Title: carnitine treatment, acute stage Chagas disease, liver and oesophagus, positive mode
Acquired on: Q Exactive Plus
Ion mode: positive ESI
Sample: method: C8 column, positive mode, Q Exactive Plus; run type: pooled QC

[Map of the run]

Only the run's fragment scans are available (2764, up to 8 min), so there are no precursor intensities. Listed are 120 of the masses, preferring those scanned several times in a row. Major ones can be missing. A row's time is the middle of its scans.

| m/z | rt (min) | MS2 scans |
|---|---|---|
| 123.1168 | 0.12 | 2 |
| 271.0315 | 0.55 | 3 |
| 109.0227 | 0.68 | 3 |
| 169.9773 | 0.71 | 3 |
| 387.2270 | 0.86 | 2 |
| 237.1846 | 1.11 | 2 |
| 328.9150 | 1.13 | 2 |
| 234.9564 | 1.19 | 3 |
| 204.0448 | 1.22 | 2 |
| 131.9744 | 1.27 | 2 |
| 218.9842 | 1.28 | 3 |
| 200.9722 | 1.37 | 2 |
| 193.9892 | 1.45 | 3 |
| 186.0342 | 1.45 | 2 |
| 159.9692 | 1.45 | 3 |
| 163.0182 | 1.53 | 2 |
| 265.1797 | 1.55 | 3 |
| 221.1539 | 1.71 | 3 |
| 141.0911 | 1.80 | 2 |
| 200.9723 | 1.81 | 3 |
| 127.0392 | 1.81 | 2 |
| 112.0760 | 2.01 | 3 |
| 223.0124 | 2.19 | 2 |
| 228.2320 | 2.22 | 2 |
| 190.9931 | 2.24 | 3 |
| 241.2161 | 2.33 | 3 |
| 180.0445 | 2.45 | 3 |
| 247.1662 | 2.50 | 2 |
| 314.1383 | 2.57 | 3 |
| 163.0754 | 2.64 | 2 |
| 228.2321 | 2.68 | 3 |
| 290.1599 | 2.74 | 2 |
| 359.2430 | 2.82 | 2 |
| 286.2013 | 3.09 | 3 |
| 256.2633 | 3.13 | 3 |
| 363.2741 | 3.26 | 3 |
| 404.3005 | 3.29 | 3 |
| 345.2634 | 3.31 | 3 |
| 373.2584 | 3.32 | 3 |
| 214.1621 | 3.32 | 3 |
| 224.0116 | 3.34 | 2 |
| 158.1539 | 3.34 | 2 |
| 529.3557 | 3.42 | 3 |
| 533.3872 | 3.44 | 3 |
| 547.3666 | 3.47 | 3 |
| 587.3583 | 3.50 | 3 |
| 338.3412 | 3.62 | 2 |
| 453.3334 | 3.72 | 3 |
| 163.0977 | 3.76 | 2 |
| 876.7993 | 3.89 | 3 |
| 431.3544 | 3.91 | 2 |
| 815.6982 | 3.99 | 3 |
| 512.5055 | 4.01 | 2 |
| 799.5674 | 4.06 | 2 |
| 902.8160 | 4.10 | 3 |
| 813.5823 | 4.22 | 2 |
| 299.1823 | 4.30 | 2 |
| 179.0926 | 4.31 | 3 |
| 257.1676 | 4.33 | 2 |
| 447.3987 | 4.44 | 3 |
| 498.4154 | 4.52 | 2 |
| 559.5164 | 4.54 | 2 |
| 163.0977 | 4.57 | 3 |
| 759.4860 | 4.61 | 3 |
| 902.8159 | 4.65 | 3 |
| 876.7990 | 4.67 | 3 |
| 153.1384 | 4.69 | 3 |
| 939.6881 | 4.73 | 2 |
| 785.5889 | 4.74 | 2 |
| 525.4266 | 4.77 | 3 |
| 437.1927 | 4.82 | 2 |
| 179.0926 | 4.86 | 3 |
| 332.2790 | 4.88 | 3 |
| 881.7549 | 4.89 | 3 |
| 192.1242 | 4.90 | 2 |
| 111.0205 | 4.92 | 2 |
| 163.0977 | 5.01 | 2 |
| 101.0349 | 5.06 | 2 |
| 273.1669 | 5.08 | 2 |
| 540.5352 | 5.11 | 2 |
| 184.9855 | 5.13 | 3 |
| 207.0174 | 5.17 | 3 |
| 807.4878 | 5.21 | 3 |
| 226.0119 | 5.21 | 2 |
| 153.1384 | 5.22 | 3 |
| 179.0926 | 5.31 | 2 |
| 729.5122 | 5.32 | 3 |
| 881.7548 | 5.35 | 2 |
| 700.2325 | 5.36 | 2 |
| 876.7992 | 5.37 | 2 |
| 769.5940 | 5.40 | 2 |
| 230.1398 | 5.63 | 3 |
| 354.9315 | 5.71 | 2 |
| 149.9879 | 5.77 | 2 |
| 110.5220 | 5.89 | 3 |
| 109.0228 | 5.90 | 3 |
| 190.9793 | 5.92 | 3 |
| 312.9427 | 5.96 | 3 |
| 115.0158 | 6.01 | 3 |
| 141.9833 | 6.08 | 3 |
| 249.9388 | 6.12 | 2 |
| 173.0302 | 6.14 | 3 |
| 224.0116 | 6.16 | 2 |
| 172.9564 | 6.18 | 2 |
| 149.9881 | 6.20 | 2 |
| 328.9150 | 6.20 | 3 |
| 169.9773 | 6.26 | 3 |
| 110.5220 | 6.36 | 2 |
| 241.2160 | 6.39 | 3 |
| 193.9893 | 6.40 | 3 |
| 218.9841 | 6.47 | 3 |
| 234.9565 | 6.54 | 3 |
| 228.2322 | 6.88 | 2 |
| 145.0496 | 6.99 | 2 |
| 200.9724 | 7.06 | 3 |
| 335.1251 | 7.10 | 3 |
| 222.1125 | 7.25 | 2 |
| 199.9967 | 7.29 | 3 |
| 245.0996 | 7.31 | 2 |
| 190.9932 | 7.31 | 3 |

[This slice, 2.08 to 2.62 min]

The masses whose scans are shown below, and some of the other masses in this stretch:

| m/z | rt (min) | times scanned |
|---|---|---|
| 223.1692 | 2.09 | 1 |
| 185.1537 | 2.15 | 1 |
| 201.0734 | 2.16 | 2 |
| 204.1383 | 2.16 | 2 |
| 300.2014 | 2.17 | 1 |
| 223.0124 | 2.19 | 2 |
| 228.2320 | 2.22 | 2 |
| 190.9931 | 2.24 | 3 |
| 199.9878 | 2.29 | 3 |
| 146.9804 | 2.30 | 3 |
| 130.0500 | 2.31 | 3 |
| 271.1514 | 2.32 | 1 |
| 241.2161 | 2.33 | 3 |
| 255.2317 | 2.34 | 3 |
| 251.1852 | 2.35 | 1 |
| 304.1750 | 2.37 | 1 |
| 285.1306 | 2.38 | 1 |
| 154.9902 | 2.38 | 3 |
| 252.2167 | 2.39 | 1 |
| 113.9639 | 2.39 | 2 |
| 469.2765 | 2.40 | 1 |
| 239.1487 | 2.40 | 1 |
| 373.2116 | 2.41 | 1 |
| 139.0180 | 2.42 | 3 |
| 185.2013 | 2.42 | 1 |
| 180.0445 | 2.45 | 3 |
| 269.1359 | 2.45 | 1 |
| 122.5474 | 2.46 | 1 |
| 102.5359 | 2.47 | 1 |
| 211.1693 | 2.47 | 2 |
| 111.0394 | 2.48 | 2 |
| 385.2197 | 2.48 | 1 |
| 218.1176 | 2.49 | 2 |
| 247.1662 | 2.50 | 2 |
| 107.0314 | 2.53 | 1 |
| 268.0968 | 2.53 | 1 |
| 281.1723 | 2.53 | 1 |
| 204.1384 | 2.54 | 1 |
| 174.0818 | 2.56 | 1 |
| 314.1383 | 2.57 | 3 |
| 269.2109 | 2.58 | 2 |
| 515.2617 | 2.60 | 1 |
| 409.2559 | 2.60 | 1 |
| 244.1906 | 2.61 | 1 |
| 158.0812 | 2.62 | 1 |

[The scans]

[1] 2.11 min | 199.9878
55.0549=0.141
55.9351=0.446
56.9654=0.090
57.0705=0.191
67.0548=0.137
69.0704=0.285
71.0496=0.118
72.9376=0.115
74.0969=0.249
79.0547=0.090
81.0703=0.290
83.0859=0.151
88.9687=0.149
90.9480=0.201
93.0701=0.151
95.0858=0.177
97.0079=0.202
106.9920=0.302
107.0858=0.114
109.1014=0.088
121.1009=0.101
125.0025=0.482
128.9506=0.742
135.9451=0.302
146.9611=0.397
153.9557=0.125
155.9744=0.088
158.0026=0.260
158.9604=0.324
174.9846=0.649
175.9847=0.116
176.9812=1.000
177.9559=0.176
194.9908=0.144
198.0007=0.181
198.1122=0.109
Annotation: Reads as inorganic or metal-containing ion.

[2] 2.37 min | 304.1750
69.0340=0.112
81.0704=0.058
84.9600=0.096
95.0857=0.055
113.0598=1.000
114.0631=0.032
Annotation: [M+NH4]+ of C14H22O6, probably C=C(C)C(=O)OCCOCCOCCOC(=O)C(=C)C. Likely class: Carboxylic acids and derivatives.
Annotated peaks: 113.0598: C6H9O2+ from *CCOC(=O)C(=C)C | 95.0857: C7H11+ | 81.0704: C6H9+ | 69.0340: C4H5O+ from *C(=O)C(=C)C
Candidates for C14H22O6 [M+NH4]+, with the chance of each: C=C(C)C(=O)OCCOCCOCCOC(=O)C(=C)C, p=71% | none of these, p=29%

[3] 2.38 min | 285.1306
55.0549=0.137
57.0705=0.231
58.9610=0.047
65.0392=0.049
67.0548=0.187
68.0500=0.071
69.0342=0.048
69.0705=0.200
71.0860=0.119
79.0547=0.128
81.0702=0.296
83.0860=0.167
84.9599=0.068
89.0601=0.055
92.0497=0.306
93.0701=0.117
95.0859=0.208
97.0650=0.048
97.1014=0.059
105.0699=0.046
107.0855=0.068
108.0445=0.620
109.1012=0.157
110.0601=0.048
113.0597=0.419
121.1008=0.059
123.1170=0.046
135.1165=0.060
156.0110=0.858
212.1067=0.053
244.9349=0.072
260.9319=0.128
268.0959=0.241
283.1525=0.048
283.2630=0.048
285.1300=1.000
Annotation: Small ions: 135.1165 C10H15+, 123.1170 C9H15+, 121.1008 C9H13+, 113.0597 C6H9O2+, 110.0601 C6H8NO+, 109.1012 C8H13+, 108.0445 C6H6NO+, 107.0855 C8H11+, 105.0699 C8H9+, 97.1014 C7H13+, 97.0650 C6H9O+, 95.0859 C7H11+, 93.0701 C7H9+, 92.0497 C6H6N+, 89.0601 C4H9O2+, 83.0860 C6H11+, 81.0702 C6H9+, 79.0547 C6H7+, 71.0860 C5H11+, 69.0705 C5H9+, 69.0342 C4H5O+, 68.0500 C4H6N+, 67.0548 C5H7+, 65.0392 C5H5+, 57.0705 C4H9+, 55.0549 C4H7+. No confident formula. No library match.

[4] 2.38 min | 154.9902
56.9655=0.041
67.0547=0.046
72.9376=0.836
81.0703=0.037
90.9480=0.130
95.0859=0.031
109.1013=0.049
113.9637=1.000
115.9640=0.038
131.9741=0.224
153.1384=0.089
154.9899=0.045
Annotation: Probably not a sample metabolite as such: iron adduct ion, FeC4H7N2O+.

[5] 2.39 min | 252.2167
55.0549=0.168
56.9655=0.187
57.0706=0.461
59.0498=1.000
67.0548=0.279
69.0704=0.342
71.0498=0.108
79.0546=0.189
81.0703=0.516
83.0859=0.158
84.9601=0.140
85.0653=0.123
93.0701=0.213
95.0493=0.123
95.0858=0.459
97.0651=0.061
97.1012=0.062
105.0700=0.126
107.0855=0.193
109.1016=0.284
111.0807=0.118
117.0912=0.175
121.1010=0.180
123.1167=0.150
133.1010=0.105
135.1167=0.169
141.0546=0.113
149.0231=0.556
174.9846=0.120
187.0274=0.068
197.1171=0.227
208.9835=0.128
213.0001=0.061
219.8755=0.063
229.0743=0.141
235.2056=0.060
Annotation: Tentative composition C12H30NO4+. This spectrum alone may not be enough to confirm it.
Annotated peaks: 135.1167: C10H15+ | 133.1010: C10H13+ | 123.1167: C9H15+ | 121.1010: C9H13+ | 117.0912: C6H13O2+ | 111.0807: C7H11O+ | 109.1016: C8H13+ | 107.0855: C8H11+ | 105.0700: C8H9+ | 97.1012: C7H13+ | 97.0651: C6H9O+ | 95.0858: C7H11+ | 95.0493: C6H7O+ | 93.0701: C7H9+ | 85.0653: C5H9O+ | 83.0859: C6H11+ | 81.0703: C6H9+ | 79.0546: C6H7+ | 71.0498: C4H7O+ | 69.0704: C5H9+ | 67.0548: C5H7+ | 59.0498: C3H7O+ | 57.0706: C4H9+ | 55.0549: C4H7+

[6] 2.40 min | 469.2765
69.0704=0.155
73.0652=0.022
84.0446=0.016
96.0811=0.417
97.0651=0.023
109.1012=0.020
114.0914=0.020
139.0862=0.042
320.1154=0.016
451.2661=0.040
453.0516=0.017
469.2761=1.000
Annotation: C21H37N6O6+; most likely C21H36N6O6 as [M+H]+. No structure assigned.
Annotated peaks: 469.2761: precursor | 451.2661: C21H35N6O5+ (loss of H2O) | 139.0862: C7H11N2O+ | 114.0914: C6H12NO+ | 109.1012: C8H13+ | 97.0651: C6H9O+ | 96.0811: C6H10N+ | 73.0652: C4H9O+ | 69.0704: C5H9+
Candidates for C21H36N6O6 [M+H]+, with the chance of each: O=C(O)CCCCCNc1nc(NCCCCCC(=O)O)nc(NCCCCCC(=O)O)n1, p=45% | O=COCCCCCNc1nc(NCCCCCC(=O)O)nc(NCCCCCC(=O)O)n1, p=4% | none of these, p=51%

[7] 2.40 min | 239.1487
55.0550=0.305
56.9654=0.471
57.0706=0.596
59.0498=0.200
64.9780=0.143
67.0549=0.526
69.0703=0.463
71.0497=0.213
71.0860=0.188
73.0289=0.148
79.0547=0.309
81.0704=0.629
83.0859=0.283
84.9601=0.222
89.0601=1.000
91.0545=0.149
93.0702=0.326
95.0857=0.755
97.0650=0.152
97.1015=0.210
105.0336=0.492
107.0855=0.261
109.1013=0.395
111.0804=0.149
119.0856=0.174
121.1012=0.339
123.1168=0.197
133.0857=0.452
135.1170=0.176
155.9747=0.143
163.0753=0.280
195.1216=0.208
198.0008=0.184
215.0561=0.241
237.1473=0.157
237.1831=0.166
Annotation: Tentative composition C10H23O6+.
Annotated peaks: 133.0857: C6H13O3+ (loss of C4H10O3) | 123.1168: C9H15+ | 121.1012: C9H13+ | 119.0856: C9H11+ | 111.0804: C7H11O+ | 109.1013: C8H13+ | 107.0855: C8H11+ | 105.0336: C7H5O+ | 97.1015: C7H13+ | 97.0650: C6H9O+ | 95.0857: C7H11+ | 93.0702: C7H9+ | 91.0545: C7H7+ | 89.0601: C4H9O2+ (loss of C6H14O4) | 83.0859: C6H11+ | 81.0704: C6H9+ | 79.0547: C6H7+ | 73.0289: C3H5O2+ | 71.0860: C5H11+ (loss of C5H12O6) | 71.0497: C4H7O+ | 69.0703: C5H9+ | 67.0549: C5H7+ | 59.0498: C3H7O+ (loss of C7H16O5) | 57.0706: C4H9+ (loss of C6H14O6) | 55.0550: C4H7+
Candidates for C10H22O6 [M+H]+, with the chance of each: pentaethylene glycol, OCCOCCOCCOCCOCCO, p=18% | none of these, p=82%

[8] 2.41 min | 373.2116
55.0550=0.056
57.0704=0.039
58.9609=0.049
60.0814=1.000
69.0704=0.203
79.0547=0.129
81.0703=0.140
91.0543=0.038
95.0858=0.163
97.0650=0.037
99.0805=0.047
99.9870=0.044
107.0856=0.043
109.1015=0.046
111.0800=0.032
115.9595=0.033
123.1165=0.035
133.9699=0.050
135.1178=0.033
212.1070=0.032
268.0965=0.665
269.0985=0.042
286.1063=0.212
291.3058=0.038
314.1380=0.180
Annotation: Losses from the precursor: C3H9N to 314.1380. Small ions: 95.0858 C7H11+, 81.0703 C6H9+, 79.0547 C6H7+, 69.0704 C5H9+, 60.0814 C3H10N+, 55.0550 C4H7+. Tentative formulas, best first: C21H29N2O4+ 0.41. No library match.

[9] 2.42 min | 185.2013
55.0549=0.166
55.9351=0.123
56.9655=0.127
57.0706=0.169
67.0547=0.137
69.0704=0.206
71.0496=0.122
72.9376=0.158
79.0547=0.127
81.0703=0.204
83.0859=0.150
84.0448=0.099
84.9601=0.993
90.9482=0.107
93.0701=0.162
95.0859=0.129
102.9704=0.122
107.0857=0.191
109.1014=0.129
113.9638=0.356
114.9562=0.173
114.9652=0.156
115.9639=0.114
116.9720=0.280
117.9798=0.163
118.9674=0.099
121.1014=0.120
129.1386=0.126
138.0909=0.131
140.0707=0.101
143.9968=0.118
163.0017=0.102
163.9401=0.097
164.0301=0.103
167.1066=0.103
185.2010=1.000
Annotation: Losses from the precursor: C4H8 to 129.1386. Small ions: 129.1386 C7H17N2+, 83.0859 C6H11+, 69.0704 C5H9+, 57.0706 C4H9+, 55.0549 C4H7+. No confident formula. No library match.

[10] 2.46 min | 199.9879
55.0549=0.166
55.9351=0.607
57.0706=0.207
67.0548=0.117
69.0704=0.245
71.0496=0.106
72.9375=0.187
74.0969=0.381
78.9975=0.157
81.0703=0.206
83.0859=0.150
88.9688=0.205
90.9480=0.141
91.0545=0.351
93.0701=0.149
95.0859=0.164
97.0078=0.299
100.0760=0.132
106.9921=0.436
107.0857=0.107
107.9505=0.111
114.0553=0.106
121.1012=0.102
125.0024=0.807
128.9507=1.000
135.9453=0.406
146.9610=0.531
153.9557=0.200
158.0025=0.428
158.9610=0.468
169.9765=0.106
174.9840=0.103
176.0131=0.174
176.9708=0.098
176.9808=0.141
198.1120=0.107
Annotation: Reads as inorganic or metal-containing ion.

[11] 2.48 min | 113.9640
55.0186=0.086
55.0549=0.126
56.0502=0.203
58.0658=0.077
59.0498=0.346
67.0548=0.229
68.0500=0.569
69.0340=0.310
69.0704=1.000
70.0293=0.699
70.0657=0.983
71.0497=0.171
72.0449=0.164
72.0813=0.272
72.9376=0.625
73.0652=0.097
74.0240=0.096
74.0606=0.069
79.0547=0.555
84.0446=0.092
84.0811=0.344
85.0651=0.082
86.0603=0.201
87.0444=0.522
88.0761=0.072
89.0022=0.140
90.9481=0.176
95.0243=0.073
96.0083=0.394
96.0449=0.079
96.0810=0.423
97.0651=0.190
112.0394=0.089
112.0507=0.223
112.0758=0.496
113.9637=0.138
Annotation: Probably not a sample metabolite as such: iron adduct ion, FeC2H4NO+. A better scan would help confirm this.

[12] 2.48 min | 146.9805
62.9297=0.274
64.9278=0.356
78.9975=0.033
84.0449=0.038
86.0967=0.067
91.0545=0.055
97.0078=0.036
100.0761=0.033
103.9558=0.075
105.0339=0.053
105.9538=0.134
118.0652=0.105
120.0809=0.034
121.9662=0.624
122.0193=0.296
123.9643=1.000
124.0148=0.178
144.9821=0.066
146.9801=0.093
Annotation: Reads as inorganic or metal-containing ion. A better scan would help confirm this.

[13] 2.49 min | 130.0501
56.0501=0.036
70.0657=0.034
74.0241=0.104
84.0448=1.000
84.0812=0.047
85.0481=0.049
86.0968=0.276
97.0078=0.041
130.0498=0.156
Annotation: [M+H]+ of C5H7NO3; probably Pyroglutamic acid, O=C1CCC(C(=O)O)N1 or a near isomer. Likely class: Carboxylic acids and derivatives.
Annotated peaks: 130.0498: precursor | 84.0448: C4H6NO+ (loss of CH2O2) | 74.0241: C2H4NO2+ (loss of C3H4O)
Candidates for C5H7NO3 [M+H]+, with the chance of each: Pyroglutamic acid, O=C1CCC(C(=O)O)N1, p=38% | 4-hydroxy-2,3-dihydro-1H-pyrrole-2-carboxylic acid, O=C(O)C1CC(O)=CN1, p=3% | none of these, p=59%

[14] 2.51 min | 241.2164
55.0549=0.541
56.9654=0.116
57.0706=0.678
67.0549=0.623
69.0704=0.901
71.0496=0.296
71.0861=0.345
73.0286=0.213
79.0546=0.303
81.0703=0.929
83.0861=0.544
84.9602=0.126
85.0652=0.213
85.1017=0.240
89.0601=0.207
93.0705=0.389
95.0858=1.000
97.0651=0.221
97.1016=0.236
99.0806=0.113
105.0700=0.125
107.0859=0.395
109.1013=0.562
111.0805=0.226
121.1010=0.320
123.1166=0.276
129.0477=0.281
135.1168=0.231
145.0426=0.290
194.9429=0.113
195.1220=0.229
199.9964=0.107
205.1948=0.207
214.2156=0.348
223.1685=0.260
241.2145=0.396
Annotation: Composition C15H29O2+; not identified further.
Annotated peaks: 241.2145: precursor | 205.1948: C15H25+ (loss of 2 H2O) | 123.1166: C9H15+ (loss of C6H14O2) | 121.1010: C9H13+ | 111.0805: C7H11O+ (loss of C8H18O) | 109.1013: C8H13+ (loss of C7H16O2) | 107.0859: C8H11+ | 105.0700: C8H9+ | 99.0806: C6H11O+ (loss of C9H18O) | 97.1016: C7H13+ (loss of C8H16O2) | 97.0651: C6H9O+ (loss of C9H20O) | 95.0858: C7H11+ (loss of C8H18O2) | 93.0705: C7H9+ | 85.1017: C6H13+ (loss of C9H16O2) | 85.0652: C5H9O+ (loss of C10H20O) | 83.0861: C6H11+ (loss of C9H18O2) | 81.0703: C6H9+ (loss of C9H20O2) | 79.0546: C6H7+ | 73.0286: C3H5O2+ (loss of C12H24) | 71.0861: C5H11+ (loss of C10H18O2) | 71.0496: C4H7O+ (loss of C11H22O) | 69.0704: C5H9+ (loss of C10H20O2) | 67.0549: C5H7+ (loss of C10H22O2) | 57.0706: C4H9+ (loss of C11H20O2) | 55.0549: C4H7+ (loss of C11H22O2)

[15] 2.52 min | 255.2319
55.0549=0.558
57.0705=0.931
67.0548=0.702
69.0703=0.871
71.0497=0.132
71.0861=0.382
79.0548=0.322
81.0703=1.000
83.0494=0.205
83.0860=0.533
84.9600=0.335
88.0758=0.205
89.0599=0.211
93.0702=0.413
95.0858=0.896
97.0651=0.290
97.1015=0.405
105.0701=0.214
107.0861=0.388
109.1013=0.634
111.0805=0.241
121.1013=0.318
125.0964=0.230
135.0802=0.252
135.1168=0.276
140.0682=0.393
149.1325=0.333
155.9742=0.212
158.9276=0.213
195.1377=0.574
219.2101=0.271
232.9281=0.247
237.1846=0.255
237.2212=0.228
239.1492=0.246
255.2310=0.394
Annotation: Composition C16H31O2+; not identified further.
Annotated peaks: 255.2310: precursor | 237.2212: C16H29O+ (loss of H2O) | 219.2101: C16H27+ (loss of 2 H2O) | 135.1168: C10H15+ | 125.0964: C8H13O+ (loss of C8H18O) | 121.1013: C9H13+ | 111.0805: C7H11O+ (loss of C9H20O) | 109.1013: C8H13+ (loss of C8H18O2) | 107.0861: C8H11+ | 105.0701: C8H9+ | 97.1015: C7H13+ (loss of C9H18O2) | 97.0651: C6H9O+ (loss of C10H22O) | 95.0858: C7H11+ (loss of C9H20O2) | 93.0702: C7H9+ | 83.0860: C6H11+ (loss of C10H20O2) | 83.0494: C5H7O+ (loss of C11H24O) | 81.0703: C6H9+ (loss of C10H22O2) | 79.0548: C6H7+ | 71.0861: C5H11+ (loss of C11H20O2) | 71.0497: C4H7O+ (loss of C12H24O) | 69.0703: C5H9+ (loss of C11H22O2) | 67.0548: C5H7+ (loss of C11H24O2) | 57.0705: C4H9+ (loss of C12H22O2) | 55.0549: C4H7+

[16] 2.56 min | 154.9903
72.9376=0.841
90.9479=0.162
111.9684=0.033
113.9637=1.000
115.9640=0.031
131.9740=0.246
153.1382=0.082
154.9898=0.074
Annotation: Reads as inorganic or metal-containing ion.

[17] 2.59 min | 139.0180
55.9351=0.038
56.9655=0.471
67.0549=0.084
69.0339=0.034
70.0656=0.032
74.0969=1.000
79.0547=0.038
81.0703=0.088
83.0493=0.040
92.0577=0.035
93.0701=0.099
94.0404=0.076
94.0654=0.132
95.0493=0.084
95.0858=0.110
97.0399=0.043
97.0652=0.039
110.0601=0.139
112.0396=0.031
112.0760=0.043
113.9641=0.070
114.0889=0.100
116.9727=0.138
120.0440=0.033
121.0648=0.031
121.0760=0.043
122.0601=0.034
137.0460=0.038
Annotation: No confident formula. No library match.

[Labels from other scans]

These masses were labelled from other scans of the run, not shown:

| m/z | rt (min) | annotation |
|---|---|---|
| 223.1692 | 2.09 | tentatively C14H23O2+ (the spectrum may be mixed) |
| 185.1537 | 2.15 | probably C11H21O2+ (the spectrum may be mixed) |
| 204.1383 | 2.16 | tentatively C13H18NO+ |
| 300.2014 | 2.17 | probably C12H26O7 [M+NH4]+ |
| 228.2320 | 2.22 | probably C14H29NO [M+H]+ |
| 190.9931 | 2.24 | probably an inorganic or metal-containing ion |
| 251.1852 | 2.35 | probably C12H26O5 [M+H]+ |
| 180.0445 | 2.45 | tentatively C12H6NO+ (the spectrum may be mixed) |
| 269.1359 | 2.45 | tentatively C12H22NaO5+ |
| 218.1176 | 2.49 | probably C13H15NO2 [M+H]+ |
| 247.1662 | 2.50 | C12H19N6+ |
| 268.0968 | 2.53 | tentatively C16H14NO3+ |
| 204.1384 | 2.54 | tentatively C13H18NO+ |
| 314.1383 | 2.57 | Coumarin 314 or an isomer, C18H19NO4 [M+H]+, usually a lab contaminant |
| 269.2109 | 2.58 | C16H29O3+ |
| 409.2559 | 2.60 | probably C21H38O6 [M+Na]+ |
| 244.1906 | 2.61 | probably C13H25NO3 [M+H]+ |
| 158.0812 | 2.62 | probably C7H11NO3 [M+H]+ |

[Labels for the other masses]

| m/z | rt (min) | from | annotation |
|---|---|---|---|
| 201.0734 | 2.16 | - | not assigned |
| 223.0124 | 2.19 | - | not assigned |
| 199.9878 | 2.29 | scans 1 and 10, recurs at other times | probably an inorganic or metal-containing ion (perhaps background, or a peak's tail) |
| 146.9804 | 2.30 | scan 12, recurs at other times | probably an inorganic or metal-containing ion (perhaps background, or a peak's tail) |
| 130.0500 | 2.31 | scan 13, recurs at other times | likely Pyroglutamic acid or an isomer, C5H7NO3 [M+H]+ (perhaps background, or a peak's tail) |
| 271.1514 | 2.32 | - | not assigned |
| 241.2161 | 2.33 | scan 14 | C15H29O2+ |
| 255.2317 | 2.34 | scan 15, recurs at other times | C16H31O2+ (perhaps background, or a peak's tail) |
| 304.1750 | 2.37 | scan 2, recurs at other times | likely C=C(C)C(=O)OCCOCCOCCOC(=O)C(=C)C, C14H22O6 [M+NH4]+, usually a lab contaminant (perhaps background, or a peak's tail) |
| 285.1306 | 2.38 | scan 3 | not assigned |
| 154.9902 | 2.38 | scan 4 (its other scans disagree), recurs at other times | probably an iron adduct ion (perhaps background, or a peak's tail) |
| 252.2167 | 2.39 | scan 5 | tentatively C12H30NO4+ |
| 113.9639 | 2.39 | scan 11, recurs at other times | probably an iron adduct ion (perhaps background, or a peak's tail) |
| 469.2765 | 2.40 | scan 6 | probably C21H36N6O6 [M+H]+ |
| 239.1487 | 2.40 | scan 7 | tentatively C10H23O6+ |
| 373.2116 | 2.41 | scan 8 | not assigned |
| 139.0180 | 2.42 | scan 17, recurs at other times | not assigned (perhaps background, or a peak's tail) |
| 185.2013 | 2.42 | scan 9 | not assigned |
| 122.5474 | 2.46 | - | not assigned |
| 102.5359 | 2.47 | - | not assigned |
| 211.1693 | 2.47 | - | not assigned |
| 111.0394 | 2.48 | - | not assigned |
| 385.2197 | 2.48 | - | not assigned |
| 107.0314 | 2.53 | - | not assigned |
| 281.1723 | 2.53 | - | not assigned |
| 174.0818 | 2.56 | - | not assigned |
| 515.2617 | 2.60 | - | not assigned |